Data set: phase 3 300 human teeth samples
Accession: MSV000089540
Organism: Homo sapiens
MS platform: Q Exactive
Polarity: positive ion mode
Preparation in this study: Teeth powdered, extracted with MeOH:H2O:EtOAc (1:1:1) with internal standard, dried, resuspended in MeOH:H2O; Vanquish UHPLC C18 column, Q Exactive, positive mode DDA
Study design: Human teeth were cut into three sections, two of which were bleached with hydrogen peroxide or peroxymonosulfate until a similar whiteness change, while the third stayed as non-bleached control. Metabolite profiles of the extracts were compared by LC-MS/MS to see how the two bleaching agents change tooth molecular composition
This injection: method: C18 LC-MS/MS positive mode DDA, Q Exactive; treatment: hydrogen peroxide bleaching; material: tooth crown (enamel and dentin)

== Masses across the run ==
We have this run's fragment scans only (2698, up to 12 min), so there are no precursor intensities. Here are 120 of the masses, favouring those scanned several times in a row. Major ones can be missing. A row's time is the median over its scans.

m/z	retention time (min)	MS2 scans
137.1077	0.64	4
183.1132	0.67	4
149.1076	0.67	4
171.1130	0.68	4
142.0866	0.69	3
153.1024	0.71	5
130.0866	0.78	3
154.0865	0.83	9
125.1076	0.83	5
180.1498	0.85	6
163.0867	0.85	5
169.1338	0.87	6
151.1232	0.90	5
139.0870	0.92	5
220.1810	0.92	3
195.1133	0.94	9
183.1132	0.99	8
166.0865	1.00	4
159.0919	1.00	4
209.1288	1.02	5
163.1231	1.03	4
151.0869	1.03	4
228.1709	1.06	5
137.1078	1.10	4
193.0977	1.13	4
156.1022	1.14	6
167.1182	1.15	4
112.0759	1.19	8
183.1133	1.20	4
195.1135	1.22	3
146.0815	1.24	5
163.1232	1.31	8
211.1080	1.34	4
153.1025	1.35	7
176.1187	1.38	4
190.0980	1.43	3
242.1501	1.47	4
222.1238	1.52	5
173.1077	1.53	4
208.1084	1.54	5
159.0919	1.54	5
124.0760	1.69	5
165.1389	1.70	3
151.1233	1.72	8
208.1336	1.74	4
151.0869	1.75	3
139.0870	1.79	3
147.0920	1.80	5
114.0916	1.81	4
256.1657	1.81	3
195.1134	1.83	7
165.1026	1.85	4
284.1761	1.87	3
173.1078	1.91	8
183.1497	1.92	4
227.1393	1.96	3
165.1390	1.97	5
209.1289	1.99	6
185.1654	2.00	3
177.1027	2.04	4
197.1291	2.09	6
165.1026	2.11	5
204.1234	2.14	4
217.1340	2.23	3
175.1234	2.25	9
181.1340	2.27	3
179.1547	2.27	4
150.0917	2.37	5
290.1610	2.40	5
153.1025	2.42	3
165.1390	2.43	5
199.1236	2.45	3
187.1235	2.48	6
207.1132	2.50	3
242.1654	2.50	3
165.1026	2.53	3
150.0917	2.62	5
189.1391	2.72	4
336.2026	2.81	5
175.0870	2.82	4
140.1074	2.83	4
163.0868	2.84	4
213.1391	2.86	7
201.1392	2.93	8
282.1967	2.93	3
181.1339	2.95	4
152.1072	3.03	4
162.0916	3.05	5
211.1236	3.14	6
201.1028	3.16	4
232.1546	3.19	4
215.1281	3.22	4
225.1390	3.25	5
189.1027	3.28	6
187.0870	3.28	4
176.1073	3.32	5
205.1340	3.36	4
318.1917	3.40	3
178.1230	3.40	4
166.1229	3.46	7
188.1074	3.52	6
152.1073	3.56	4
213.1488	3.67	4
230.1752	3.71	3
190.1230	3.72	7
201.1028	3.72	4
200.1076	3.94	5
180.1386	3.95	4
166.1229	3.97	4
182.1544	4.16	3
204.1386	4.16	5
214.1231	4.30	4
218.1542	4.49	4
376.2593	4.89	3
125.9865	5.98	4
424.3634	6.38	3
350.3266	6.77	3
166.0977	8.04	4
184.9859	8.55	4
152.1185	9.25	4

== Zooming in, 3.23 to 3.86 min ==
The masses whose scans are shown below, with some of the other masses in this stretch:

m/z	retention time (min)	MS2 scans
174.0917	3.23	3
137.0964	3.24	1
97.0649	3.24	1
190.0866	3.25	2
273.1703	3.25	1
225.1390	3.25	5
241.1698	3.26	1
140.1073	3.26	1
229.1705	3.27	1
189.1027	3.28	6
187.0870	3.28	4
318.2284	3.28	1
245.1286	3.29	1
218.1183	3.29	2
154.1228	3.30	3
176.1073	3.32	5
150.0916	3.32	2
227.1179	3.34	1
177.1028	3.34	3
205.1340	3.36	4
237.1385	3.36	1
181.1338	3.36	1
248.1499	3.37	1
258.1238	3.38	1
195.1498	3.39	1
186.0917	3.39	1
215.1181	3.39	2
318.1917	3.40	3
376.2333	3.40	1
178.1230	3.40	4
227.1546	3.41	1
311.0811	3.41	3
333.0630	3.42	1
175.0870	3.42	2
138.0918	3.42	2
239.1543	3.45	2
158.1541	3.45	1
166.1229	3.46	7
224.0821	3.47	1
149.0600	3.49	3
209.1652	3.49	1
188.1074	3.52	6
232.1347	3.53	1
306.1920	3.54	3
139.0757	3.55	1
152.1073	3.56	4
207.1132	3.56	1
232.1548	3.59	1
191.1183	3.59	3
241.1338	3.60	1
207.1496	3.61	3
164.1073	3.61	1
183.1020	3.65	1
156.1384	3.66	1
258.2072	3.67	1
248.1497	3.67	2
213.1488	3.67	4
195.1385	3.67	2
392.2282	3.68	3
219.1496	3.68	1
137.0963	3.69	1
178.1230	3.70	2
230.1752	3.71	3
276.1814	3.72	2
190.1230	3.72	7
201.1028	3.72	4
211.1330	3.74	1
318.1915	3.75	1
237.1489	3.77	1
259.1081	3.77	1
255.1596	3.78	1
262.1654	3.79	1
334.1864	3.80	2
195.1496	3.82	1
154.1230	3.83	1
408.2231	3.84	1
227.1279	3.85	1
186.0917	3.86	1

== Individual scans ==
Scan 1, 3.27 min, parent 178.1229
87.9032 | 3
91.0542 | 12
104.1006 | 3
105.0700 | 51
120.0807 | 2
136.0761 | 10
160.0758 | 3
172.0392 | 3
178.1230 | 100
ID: C11H16NO+; most likely C11H15NO as [M+H]+. No structure assigned. Estimated probability 0.94.
Fragment ions:
- 178.1230: precursor
- 136.0761: C8H10NO+ loss of C3H6
- 120.0807: C8H10N+ loss of C3H6O
- 105.0700: C8H9+ loss of C3H7NO
- 91.0542: C7H7+ loss of C4H9NO

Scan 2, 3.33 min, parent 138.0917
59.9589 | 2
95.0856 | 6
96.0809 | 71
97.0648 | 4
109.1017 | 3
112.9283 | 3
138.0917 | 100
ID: C8H12NO+; most likely C8H11NO as [M+H]+. No structure assigned. Estimated probability 0.97.
Candidates for C8H11NO [M+H]+, with the chance of each:
- 25% 2-Acetyl-1-ethylpyrrole, CCn1cccc1C(C)=O
- 3% 3-methyl-1-azabicyclo[4.2.0]oct-2-en-8-one, CC1=CN2C(=O)CC2CC1
- 72% something else
Fragment ions:
- 138.0917: precursor
- 97.0648: C6H9O+ loss of C2H3N
- 96.0809: C6H10N+ loss of C2H2O
- 95.0856: C7H11+ loss of HNCO

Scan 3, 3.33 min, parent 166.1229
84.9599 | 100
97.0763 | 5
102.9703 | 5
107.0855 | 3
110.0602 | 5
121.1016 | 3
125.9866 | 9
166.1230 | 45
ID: Best ion formula, uncertain: C10H16NO+. Much of the strong signal is not assigned to this ion.

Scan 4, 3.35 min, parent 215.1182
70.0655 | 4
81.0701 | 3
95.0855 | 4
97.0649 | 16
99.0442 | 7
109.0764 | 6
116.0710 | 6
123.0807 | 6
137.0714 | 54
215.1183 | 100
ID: Tentatively Butrepyrazinone, Cc1nc(Cc2ccccc2)c(=O)[nH]c1C or a related isomer (C13H14N2O, [M+H]+). Estimated probability 0.51.
Candidates for C13H14N2O [M+H]+, with the chance of each:
- 39% Butrepyrazinone, Cc1nc(Cc2ccccc2)c(=O)[nH]c1C
- 4% 5-benzyl-4,6-dimethyl-1H-pyrimidin-2-one, Cc1nc(=O)[nH]c(C)c1Cc1ccccc1
- 57% something else
Fragment ions:
- 215.1183: precursor
- 137.0714: C7H9N2O+ loss of C6H6
- 123.0807: C8H11O+ loss of C5H4N2
- 109.0764: C6H9N2+
- 97.0649: C6H9O+
- 95.0855: C7H11+
- 81.0701: C6H9+
- 70.0655: C4H8N+

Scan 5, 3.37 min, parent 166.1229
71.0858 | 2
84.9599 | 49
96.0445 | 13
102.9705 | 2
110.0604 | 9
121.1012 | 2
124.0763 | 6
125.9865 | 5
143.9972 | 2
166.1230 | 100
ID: Best ion formula, uncertain: C10H16NO+.

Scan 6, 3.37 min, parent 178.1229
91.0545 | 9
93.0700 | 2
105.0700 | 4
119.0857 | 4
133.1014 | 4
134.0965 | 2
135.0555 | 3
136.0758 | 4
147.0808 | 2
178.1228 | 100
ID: C11H16NO+; most likely C11H15NO as [M+H]+. No structure assigned. Estimated probability 0.73.
Fragment ions:
- 178.1228: precursor
- 147.0808: C10H11O+ loss of CH5N
- 136.0758: C8H10NO+ loss of C3H6
- 134.0965: C9H12N+ loss of C2H4O
- 133.1014: C10H13+ loss of CH3NO
- 119.0857: C9H11+ loss of C2H5NO
- 105.0700: C8H9+ loss of C3H7NO
- 93.0700: C7H9+ loss of C4H7NO
- 91.0545: C7H7+ loss of C4H9NO

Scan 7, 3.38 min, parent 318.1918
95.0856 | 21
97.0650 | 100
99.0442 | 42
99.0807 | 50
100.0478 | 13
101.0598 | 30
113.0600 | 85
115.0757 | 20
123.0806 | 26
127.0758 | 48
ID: C15H28NO6+; most likely C15H24O6 as [M+NH4]+. No structure assigned. Estimated probability 0.94.
Fragment ions:
- 127.0758: C7H11O2+
- 123.0806: C8H11O+
- 115.0757: C6H11O2+
- 113.0600: C6H9O2+
- 101.0598: C5H9O2+
- 99.0807: C6H11O+
- 99.0442: C5H7O2+
- 97.0650: C6H9O+
- 95.0856: C7H11+

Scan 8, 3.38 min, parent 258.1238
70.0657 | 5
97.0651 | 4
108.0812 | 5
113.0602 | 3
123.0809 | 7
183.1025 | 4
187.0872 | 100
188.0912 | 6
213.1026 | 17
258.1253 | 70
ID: C14H16N3O2+; most likely C14H15N3O2 as [M+H]+. No structure assigned. This scan alone may not settle the call. Estimated probability 0.71.
Fragment ions:
- 258.1253: precursor
- 213.1026: C13H13N2O+ loss of CH3NO
- 187.0872: C11H11N2O+ loss of C3H5NO
- 123.0809: C8H11O+
- 108.0812: C7H10N+
- 70.0657: C4H8N+

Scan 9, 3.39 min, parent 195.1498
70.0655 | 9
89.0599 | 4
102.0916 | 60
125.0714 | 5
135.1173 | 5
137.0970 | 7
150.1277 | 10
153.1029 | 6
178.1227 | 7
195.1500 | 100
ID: Comes out with scan 1, and the two masses fit one molecule, C11H15NO, as [M+H]+ there and [M+NH4]+ here. So this ion is probably C11H19N2O+.
Fragment ions:
- 195.1500: precursor
- 178.1227: C11H16NO+ loss of NH3
- 153.1029: C8H13N2O+ loss of C3H6
- 150.1277: C10H16N+ loss of CH3NO
- 137.0970: C9H13O+ loss of C2H6N2
- 135.1173: C10H15+ loss of CH4N2O
- 125.0714: C6H9N2O+ loss of C5H10
- 102.0916: C5H12NO+ loss of C6H7N
- 70.0655: C4H8N+

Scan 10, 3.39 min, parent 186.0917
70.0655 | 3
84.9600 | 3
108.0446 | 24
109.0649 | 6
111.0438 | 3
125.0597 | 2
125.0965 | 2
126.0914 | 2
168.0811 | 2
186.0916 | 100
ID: The ion is C12H12NO+. Estimated probability 1.00.
Fragment ions:
- 186.0916: precursor
- 168.0811: C12H10N+ loss of H2O
- 109.0649: C7H9O+ loss of C5H3N
- 108.0446: C6H6NO+ loss of C6H6
- 70.0655: C4H8N+

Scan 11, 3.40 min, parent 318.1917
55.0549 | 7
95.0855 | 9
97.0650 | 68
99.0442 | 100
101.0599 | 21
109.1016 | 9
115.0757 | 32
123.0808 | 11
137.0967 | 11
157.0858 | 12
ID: C15H28NO6+; most likely C15H24O6 as [M+NH4]+. No structure assigned. Estimated probability 0.90.
Candidates for C15H24O6 [M+NH4]+, with the chance of each:
- 11% CC=COC1C(C2COC(C)(C)O2)OC2OC(C)(C)OC21
- 89% something else
Fragment ions:
- 157.0858: C8H13O3+
- 137.0967: C9H13O+
- 123.0808: C8H11O+
- 115.0757: C6H11O2+
- 109.1016: C8H13+
- 101.0599: C5H9O2+
- 99.0442: C5H7O2+
- 97.0650: C6H9O+
- 95.0855: C7H11+
- 55.0549: C4H7+

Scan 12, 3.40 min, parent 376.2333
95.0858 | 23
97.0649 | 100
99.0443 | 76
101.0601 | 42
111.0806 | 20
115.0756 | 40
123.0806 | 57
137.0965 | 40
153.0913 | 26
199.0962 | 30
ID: C18H34NO7+; most likely C18H30O7 as [M+NH4]+. No structure assigned. Estimated probability 0.92.
Fragment ions:
- 199.0962: C10H15O4+
- 153.0913: C9H13O2+
- 137.0965: C9H13O+
- 123.0806: C8H11O+
- 115.0756: C6H11O2+
- 111.0806: C7H11O+
- 101.0601: C5H9O2+
- 99.0443: C5H7O2+
- 97.0649: C6H9O+
- 95.0858: C7H11+

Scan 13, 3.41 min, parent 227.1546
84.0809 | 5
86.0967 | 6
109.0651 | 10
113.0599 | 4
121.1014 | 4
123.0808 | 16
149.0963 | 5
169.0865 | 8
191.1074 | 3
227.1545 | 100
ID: Best ion formula, uncertain: C15H19N2+. This scan alone may not settle the call.

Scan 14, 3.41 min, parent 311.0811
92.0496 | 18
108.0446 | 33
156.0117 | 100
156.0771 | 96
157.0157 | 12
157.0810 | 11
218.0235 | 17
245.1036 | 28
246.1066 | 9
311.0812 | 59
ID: [M+H]+ of Sulfadimethoxine (C12H14N4O4S); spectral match. COc1cc(NS(=O)(=O)c2ccc(N)cc2)nc(OC)n1 Ambiguous: Sulfadoxine (COc1ncnc(NS(=O)(=O)c2ccc(N)cc2)c1OC) fits too.
Fragment ions:
- 311.0812: precursor
- 245.1036: C12H13N4O2+ loss of H2O2S
- 218.0235: C6H8N3O4S+ loss of C6H7N
- 156.0771: C6H10N3O2+
- 156.0117: C6H6NO2S+
- 108.0446: C6H6NO+
- 92.0496: C6H6N+

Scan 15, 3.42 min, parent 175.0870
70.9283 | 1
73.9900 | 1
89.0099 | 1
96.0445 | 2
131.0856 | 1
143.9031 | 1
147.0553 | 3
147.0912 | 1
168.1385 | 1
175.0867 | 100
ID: C10H11N2O+; most likely C10H10N2O as [M+H]+. No structure assigned.

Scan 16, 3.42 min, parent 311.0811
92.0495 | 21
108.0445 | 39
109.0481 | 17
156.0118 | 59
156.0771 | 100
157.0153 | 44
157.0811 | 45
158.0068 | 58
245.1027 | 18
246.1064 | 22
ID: [M+H]+ of C12H14N4O4S, probably Sulfadimethoxine, COc1cc(NS(=O)(=O)c2ccc(N)cc2)nc(OC)n1. Estimated probability 0.75. Class: Benzene and substituted derivatives.
Candidates for C12H14N4O4S [M+H]+, with the chance of each:
- 75% Sulfadimethoxine, COc1cc(NS(=O)(=O)c2ccc(N)cc2)nc(OC)n1
- 9% sulphamoprine, COc1cc(OC)nc(NS(=O)(=O)c2ccc(N)cc2)n1
- 5% Sulfadoxine, COc1ncnc(NS(=O)(=O)c2ccc(N)cc2)c1OC
- 11% something else
Fragment ions:
- 156.0771: C6H10N3O2+
- 156.0118: C6H6NO2S+
- 108.0445: C6H6NO+
- 92.0495: C6H6N+

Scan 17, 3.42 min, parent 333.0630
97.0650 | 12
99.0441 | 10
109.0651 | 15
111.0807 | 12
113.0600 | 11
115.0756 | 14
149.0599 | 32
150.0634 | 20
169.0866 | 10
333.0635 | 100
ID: Comes out with scan 14, and the two masses fit one molecule, C12H14N4O4S, as [M+H]+ there and [M+Na]+ here. [M+Na]+ of C12H14N4O4S, probably Sulfadimethoxine, COc1cc(NS(=O)(=O)c2ccc(N)cc2)nc(OC)n1. Estimated probability 0.74. Class: Benzene and substituted derivatives. This ion alone may not settle the call.
Fragment ions:
- 333.0635: precursor
- 169.0866: C9H13O3+
- 150.0634: C5H9N3NaO+
- 149.0599: C9H9O2+
- 115.0756: C6H11O2+
- 113.0600: C6H9O2+
- 111.0807: C7H11O+
- 109.0651: C7H9O+
- 99.0441: C5H7O2+
- 97.0650: C6H9O+

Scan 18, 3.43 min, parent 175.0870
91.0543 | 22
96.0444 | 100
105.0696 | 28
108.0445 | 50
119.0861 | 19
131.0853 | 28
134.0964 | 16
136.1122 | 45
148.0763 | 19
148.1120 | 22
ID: C10H11N2O+; most likely C10H10N2O as [M+H]+. No structure assigned. Estimated probability 0.73.
Candidates for C10H10N2O [M+H]+, with the chance of each:
- 41% N-but-3-ynylpyridine-3-carboxamide, C#CCCNC(=O)c1cccnc1
- 59% something else
Fragment ions:
- 148.0763: C9H10NO+ loss of HCN
- 119.0861: C9H11+ loss of CN2O
- 108.0445: C6H6NO+ loss of C4H5N
- 105.0696: C8H9+ loss of C2H2N2O
- 96.0444: C5H6NO+ loss of C5H5N
- 91.0543: C7H7+ loss of C3H4N2O

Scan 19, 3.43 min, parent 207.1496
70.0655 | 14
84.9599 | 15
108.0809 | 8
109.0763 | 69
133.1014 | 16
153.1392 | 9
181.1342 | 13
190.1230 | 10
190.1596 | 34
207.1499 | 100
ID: C12H19N2O+; most likely C12H18N2O as [M+H]+. No structure assigned. Estimated probability 0.81.
Fragment ions:
- 207.1499: precursor
- 190.1230: C12H16NO+ loss of NH3
- 181.1342: C10H17N2O+ loss of C2H2
- 153.1392: C9H17N2+ loss of C3H2O
- 133.1014: C10H13+ loss of C2H6N2O
- 109.0763: C6H9N2+ loss of C6H10O
- 108.0809: C7H10N+ loss of C5H9NO
- 70.0655: C4H8N+

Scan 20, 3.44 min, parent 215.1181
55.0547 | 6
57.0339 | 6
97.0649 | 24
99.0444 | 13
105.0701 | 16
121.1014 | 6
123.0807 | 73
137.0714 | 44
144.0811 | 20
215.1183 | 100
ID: C13H15N2O+; most likely C13H14N2O as [M+H]+. No structure assigned. Estimated probability 0.70.
Fragment ions:
- 215.1183: precursor
- 144.0811: C10H10N+ loss of C3H5NO
- 137.0714: C7H9N2O+ loss of C6H6
- 123.0807: C8H11O+ loss of C5H4N2
- 121.1014: C9H13+ loss of C4H2N2O
- 105.0701: C8H9+
- 97.0649: C6H9O+
- 57.0339: C3H5O+
- 55.0547: C4H7+

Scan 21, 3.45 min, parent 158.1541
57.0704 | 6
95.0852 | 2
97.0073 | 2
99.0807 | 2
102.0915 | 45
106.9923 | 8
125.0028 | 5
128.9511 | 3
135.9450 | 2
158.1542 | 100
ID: The ion is C9H20NO+. Estimated probability 1.00.
Fragment ions:
- 158.1542: precursor
- 102.0915: C5H12NO+ loss of C4H8
- 57.0704: C4H9+

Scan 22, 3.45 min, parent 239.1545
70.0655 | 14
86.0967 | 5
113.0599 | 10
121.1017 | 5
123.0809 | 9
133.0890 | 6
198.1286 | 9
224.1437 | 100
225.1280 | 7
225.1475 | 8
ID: Ranked ion formulas (unconfirmed): C16H19N2+, score 0.73. Top candidate: [M+H]+ of C16H18N2. Under C16H19N2+: fragments: 198.1286 C14H16N+, 121.1017 C9H13+, 86.0967 C5H12N+, 70.0655 C4H8N+. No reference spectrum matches.

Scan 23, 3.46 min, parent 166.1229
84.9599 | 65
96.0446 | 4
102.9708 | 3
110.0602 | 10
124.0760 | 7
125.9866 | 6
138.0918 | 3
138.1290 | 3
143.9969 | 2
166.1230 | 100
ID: Best ion formula, uncertain: C10H16NO+.

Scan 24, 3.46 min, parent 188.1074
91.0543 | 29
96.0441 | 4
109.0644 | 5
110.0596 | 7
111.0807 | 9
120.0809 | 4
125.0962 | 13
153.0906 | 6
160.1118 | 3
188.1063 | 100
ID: The ion is C12H14NO+. Estimated probability 0.98.
Fragment ions:
- 188.1063: precursor
- 160.1118: C11H14N+ loss of CO
- 120.0809: C8H10N+ loss of C4H4O
- 111.0807: C7H11O+ loss of C5H3N
- 110.0596: C6H8NO+ loss of C6H6
- 109.0644: C7H9O+ loss of C5H5N
- 96.0441: C5H6NO+ loss of C7H8
- 91.0543: C7H7+ loss of C5H7NO

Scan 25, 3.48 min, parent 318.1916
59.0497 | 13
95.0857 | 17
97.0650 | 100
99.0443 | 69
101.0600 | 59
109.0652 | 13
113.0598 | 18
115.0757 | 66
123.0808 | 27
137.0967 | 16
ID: C15H28NO6+; most likely C15H24O6 as [M+NH4]+. No structure assigned. Estimated probability 0.89.
Candidates for C15H24O6 [M+NH4]+, with the chance of each:
- 11% CC=COC1C(C2COC(C)(C)O2)OC2OC(C)(C)OC21
- 89% something else
Fragment ions:
- 137.0967: C9H13O+
- 123.0808: C8H11O+
- 115.0757: C6H11O2+
- 113.0598: C6H9O2+
- 109.0652: C7H9O+
- 101.0600: C5H9O2+
- 99.0443: C5H7O2+
- 97.0650: C6H9O+
- 95.0857: C7H11+
- 59.0497: C3H7O+

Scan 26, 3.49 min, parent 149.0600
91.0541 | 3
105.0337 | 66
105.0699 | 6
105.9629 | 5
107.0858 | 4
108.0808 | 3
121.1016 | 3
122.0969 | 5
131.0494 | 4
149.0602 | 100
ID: C9H9O2+; most likely C9H8O2 as [M+H]+. No structure assigned. Estimated probability 0.88.
Candidates for C9H8O2 [M+H]+, with the chance of each:
- 44% Cinnamic acid, O=C(O)C=Cc1ccccc1
- 10% Vinyl benzoate, C=COC(=O)c1ccccc1
- 46% something else
Fragment ions:
- 149.0602: precursor
- 131.0494: C9H7O+ loss of H2O
- 105.0699: C8H9+ loss of CO2
- 105.0337: C7H5O+ loss of C2H4O
- 91.0541: C7H7+ loss of C2H2O2

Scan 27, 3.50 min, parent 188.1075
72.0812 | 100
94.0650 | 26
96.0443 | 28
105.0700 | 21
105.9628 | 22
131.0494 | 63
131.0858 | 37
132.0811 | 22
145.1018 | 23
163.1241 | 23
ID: Best ion formula, uncertain: C12H14NO+. Estimated probability 0.68.
Fragment ions:
- 145.1018: C11H13+ loss of HNCO
- 132.0811: C9H10N+ loss of C3H4O
- 131.0858: C10H11+ loss of C2H3NO
- 131.0494: C9H7O+ loss of C3H7N
- 105.0700: C8H9+ loss of C4H5NO
- 96.0443: C5H6NO+ loss of C7H8
- 94.0650: C6H8N+ loss of C6H6O
- 72.0812: C4H10N+

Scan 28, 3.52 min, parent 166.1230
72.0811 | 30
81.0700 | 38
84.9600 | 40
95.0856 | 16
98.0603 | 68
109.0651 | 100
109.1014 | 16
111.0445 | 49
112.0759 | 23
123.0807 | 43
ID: The ion is C10H16NO+. Estimated probability 0.99.
Fragment ions:
- 123.0807: C8H11O+ loss of C2H5N
- 112.0759: C6H10NO+ loss of C4H6
- 109.1014: C8H13+ loss of C2H3NO
- 109.0651: C7H9O+ loss of C3H7N
- 98.0603: C5H8NO+ loss of C5H8
- 95.0856: C7H11+ loss of C3H5NO
- 81.0700: C6H9+ loss of C4H7NO
- 72.0811: C4H10N+ loss of C6H6O

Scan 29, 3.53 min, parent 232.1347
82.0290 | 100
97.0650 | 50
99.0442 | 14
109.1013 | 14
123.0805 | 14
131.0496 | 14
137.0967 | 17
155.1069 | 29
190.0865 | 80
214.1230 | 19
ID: The ion is C14H18NO2+. Estimated probability 0.91.
Fragment ions:
- 214.1230: C14H16NO+ loss of H2O
- 190.0865: C11H12NO2+ loss of C3H6
- 155.1069: C9H15O2+ loss of C5H3N
- 137.0967: C9H13O+ loss of C5H5NO
- 131.0496: C9H7O+
- 123.0805: C8H11O+
- 109.1013: C8H13+
- 99.0442: C5H7O2+
- 97.0650: C6H9O+
- 82.0290: C4H4NO+

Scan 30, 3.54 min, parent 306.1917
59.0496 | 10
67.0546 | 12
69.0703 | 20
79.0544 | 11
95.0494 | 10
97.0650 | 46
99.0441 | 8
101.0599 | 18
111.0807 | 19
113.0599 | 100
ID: C14H28NO6+; most likely C14H24O6 as [M+NH4]+. No structure assigned. Estimated probability 0.95.
Fragment ions:
- 113.0599: C6H9O2+
- 111.0807: C7H11O+
- 101.0599: C5H9O2+
- 99.0441: C5H7O2+
- 97.0650: C6H9O+
- 95.0494: C6H7O+
- 79.0544: C6H7+
- 69.0703: C5H9+
- 67.0546: C5H7+
- 59.0496: C3H7O+

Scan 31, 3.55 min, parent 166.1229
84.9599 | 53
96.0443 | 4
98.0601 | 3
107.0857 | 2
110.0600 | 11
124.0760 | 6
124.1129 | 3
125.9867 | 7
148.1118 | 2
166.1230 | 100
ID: Best ion formula, uncertain: C10H16NO+.

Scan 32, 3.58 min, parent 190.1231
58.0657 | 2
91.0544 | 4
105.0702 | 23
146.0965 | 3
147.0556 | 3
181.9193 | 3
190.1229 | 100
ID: C12H16NO+; most likely C12H15NO as [M+H]+. No structure assigned. Estimated probability 0.71.
Fragment ions:
- 190.1229: precursor
- 146.0965: C10H12N+ loss of C2H4O
- 105.0702: C8H9+ loss of C4H7NO
- 91.0544: C7H7+ loss of C5H9NO
- 58.0657: C3H8N+

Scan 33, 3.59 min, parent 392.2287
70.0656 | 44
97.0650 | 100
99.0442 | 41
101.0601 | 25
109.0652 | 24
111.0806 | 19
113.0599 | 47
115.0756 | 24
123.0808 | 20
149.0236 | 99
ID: The ion is C18H34NO8+. Estimated probability 0.99.
Fragment ions:
- 149.0236: C8H5O3+
- 123.0808: C8H11O+
- 115.0756: C6H11O2+
- 113.0599: C6H9O2+
- 111.0806: C7H11O+
- 109.0652: C7H9O+
- 101.0601: C5H9O2+
- 99.0442: C5H7O2+
- 97.0650: C6H9O+

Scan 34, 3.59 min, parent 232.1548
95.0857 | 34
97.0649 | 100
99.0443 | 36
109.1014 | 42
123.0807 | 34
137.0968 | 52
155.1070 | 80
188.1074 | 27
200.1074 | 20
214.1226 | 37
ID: C11H22NO4+; most likely C11H18O4 as [M+NH4]+. No structure assigned. Estimated probability 0.93.
Fragment ions:
- 155.1070: C9H15O2+ loss of C2H7NO2
- 137.0968: C9H13O+
- 123.0807: C8H11O+
- 109.1014: C8H13+
- 99.0443: C5H7O2+
- 97.0649: C6H9O+
- 95.0857: C7H11+

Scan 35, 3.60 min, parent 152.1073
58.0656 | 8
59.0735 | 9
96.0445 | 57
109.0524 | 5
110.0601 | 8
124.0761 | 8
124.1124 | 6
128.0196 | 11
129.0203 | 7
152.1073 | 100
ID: The ion is C9H14NO+. Estimated probability 0.99.
Fragment ions:
- 152.1073: precursor
- 124.1124: C8H14N+ loss of CO
- 124.0761: C7H10NO+ loss of C2H4
- 110.0601: C6H8NO+ loss of C3H6
- 96.0445: C5H6NO+ loss of C4H8
- 58.0656: C3H8N+ loss of C6H6O

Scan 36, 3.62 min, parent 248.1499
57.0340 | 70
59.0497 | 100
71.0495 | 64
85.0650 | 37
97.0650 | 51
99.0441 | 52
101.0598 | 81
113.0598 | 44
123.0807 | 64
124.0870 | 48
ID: Best ion formula, uncertain: C11H22NO5+. Estimated probability 0.67.
Fragment ions:
- 123.0807: C8H11O+
- 113.0598: C6H9O2+
- 101.0598: C5H9O2+
- 99.0441: C5H7O2+
- 97.0650: C6H9O+
- 85.0650: C5H9O+
- 71.0495: C4H7O+
- 59.0497: C3H7O+
- 57.0340: C3H5O+

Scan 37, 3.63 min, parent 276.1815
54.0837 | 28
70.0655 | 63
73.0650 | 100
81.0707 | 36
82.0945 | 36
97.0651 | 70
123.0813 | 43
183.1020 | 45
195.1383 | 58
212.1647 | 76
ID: The ion is C13H26NO5+. This scan alone may not settle the call. Estimated probability 0.93.
Fragment ions:
- 212.1647: C12H22NO2+ loss of CH2O2 + H2O
- 195.1383: C12H19O2+
- 183.1020: C10H15O3+
- 123.0813: C8H11O+
- 97.0651: C6H9O+
- 81.0707: C6H9+
- 73.0650: C4H9O+

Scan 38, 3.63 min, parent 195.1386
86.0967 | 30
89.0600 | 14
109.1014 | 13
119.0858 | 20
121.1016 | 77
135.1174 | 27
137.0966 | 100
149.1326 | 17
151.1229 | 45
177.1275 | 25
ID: Mass differences fit H2O to 177.1275, CH2O2 to 149.1326, C2H4O2 to 135.1174. By mass alone: 149.1326 C11H17+, 137.0966 C9H13O+, 135.1174 C10H15+, 121.1016 C9H13+, 119.0858 C9H11+, 109.1014 C8H13+, 89.0600 C4H9O2+, 86.0967 C5H12N+. Commonly read as 86.0967 (leucine or isoleucine immonium), though other structures fit. Formula: undetermined. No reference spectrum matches.

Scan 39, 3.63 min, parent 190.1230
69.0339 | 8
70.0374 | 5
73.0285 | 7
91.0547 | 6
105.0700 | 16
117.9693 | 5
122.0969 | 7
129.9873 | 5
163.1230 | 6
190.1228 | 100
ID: C12H16NO+; most likely C12H15NO as [M+H]+. No structure assigned. Estimated probability 0.84.
Candidates for C12H15NO [M+H]+, with the chance of each:
- 16% N-(2-phenylethyl)cyclopropanecarboxamide, O=C(NCCc1ccccc1)C1CC1
- 4% N-(3-methylcyclohepta-1,3,6-trien-1-yl)but-2-enamide, CC=CC(=O)NC1=CC(C)=CCC=C1
- 80% something else
Fragment ions:
- 190.1228: precursor
- 122.0969: C8H12N+ loss of C4H4O
- 105.0700: C8H9+ loss of C4H7NO
- 91.0547: C7H7+ loss of C5H9NO
- 69.0339: C4H5O+

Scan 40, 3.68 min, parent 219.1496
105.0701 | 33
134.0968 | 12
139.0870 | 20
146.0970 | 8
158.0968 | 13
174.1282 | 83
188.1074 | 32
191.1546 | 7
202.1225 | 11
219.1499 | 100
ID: C13H19N2O+; most likely C13H18N2O as [M+H]+. No structure assigned. Estimated probability 0.84.
Fragment ions:
- 219.1499: precursor
- 202.1225: C13H16NO+ loss of NH3
- 191.1546: C12H19N2+ loss of CO
- 188.1074: C12H14NO+ loss of CH5N
- 174.1282: C12H16N+ loss of CH3NO
- 158.0968: C11H12N+ loss of C2H7NO
- 146.0970: C10H12N+ loss of C3H7NO
- 139.0870: C7H11N2O+ loss of C6H8
- 134.0968: C9H12N+ loss of C4H7NO
- 105.0701: C8H9+

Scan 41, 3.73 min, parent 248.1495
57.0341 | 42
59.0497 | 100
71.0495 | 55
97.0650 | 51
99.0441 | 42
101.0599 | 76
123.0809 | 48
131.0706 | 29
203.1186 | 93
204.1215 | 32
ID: C11H22NO5+; most likely C11H18O5 as [M+NH4]+. No structure assigned. Estimated probability 0.87.
Fragment ions:
- 131.0706: C6H11O3+
- 123.0809: C8H11O+
- 101.0599: C5H9O2+
- 99.0441: C5H7O2+
- 97.0650: C6H9O+
- 71.0495: C4H7O+
- 59.0497: C3H7O+
- 57.0341: C3H5O+

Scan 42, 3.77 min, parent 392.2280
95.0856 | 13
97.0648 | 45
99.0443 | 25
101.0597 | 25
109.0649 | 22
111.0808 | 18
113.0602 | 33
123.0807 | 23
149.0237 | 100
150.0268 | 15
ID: Best ion formula, uncertain: C18H34NO8+. Estimated probability 0.76.
Fragment ions:
- 149.0237: C8H5O3+
- 123.0807: C8H11O+
- 113.0602: C6H9O2+
- 111.0808: C7H11O+
- 109.0649: C7H9O+
- 101.0597: C5H9O2+
- 99.0443: C5H7O2+
- 97.0648: C6H9O+
- 95.0856: C7H11+

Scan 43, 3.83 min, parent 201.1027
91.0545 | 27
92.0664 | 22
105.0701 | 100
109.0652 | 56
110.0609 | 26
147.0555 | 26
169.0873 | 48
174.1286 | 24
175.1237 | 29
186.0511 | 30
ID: Best ion formula, uncertain: C12H13N2O+. Estimated probability 0.56.
Fragment ions:
- 147.0555: C8H7N2O+ loss of C4H6
- 110.0609: C6H8NO+ loss of C6H5N
- 109.0652: C7H9O+ loss of C5H4N2
- 105.0701: C8H9+ loss of C4H4N2O
- 91.0545: C7H7+

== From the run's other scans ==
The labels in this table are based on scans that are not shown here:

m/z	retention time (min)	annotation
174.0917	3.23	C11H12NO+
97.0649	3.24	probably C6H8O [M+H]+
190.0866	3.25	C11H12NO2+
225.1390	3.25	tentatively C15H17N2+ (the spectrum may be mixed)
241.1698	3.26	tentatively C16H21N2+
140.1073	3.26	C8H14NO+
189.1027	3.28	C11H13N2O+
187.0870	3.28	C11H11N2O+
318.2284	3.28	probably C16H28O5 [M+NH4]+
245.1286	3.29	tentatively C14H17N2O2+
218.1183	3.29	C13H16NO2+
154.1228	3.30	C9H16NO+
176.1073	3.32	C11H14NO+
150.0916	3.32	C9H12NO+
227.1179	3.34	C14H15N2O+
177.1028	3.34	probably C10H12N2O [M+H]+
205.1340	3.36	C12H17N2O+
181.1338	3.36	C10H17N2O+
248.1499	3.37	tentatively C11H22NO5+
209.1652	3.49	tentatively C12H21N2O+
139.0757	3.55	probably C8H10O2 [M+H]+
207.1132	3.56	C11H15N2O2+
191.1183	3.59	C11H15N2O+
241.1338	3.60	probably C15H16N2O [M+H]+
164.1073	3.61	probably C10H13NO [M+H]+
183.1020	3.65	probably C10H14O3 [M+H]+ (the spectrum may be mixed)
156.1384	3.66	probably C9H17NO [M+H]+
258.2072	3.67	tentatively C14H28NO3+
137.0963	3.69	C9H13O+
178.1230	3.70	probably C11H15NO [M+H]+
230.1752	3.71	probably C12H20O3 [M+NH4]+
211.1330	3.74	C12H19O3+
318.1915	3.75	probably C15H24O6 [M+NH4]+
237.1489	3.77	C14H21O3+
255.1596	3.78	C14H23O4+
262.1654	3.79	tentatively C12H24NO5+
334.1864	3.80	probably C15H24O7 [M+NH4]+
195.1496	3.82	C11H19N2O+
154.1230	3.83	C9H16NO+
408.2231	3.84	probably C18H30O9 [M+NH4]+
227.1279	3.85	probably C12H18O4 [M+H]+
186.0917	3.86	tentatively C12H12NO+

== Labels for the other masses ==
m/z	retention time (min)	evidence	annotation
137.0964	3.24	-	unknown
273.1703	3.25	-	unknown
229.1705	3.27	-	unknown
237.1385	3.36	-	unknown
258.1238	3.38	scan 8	probably C14H15N3O2 [M+H]+
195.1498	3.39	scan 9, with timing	probably [M+NH4]+ of the molecule that gives 178.1230 (C11H15NO)
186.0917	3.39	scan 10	C12H12NO+
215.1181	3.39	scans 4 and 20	tentatively Butrepyrazinone or an isomer, C13H14N2O [M+H]+
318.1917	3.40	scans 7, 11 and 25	probably C15H24O6 [M+NH4]+
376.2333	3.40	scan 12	probably C18H30O7 [M+NH4]+
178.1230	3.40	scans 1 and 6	probably C11H15NO [M+H]+
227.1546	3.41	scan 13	tentatively C15H19N2+
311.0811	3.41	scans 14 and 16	putatively Sulfadimethoxine or an isomer, C12H14N4O4S [M+H]+, often an added standard
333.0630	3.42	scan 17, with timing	probably [M+Na]+ of the molecule that gives 311.0811 (putatively Sulfadimethoxine or an isomer), often an added standard
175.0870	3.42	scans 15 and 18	probably C10H10N2O [M+H]+
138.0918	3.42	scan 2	probably C8H11NO [M+H]+
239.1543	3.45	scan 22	unknown
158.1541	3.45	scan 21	C9H20NO+
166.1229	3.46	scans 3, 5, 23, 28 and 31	tentatively C10H16NO+ (the spectrum may be mixed)
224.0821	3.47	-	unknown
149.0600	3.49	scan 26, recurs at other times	probably C9H8O2 [M+H]+ (perhaps background, or a peak's tail)
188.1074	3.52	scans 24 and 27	C12H14NO+
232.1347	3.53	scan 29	C14H18NO2+
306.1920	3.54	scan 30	probably C14H24O6 [M+NH4]+
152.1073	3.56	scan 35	C9H14NO+
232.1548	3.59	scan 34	probably C11H18O4 [M+NH4]+
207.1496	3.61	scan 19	probably C12H18N2O [M+H]+
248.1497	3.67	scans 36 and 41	probably C11H18O5 [M+NH4]+
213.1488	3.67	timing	probably [M+H]+ of the molecule that gives 230.1752 (C12H20O3)
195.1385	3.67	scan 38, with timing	probably [M+H-H2O]+ of the molecule that gives 230.1752 (C12H20O3)
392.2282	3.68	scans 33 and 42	C18H34NO8+
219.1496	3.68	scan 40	probably C13H18N2O [M+H]+
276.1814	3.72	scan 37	probably C13H26NO5+
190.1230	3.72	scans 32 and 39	probably C12H15NO [M+H]+
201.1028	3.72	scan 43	tentatively C12H13N2O+
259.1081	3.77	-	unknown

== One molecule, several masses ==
- At 3.40 min, 2 masses probably come from one molecule, C11H15NO: 178.1230 [M+H]+ and 195.1498 [M+NH4]+.
- At 3.41 min, 2 masses probably come from one molecule, putatively Sulfadimethoxine or an isomer (C12H14N4O4S), often an added standard: 311.0811 [M+H]+ and 333.0630 [M+Na]+.
- At 3.71 min, 3 masses probably come from one molecule, C12H20O3: 230.1752 [M+NH4]+, 213.1488 [M+H]+ and 195.1385 [M+H-H2O]+.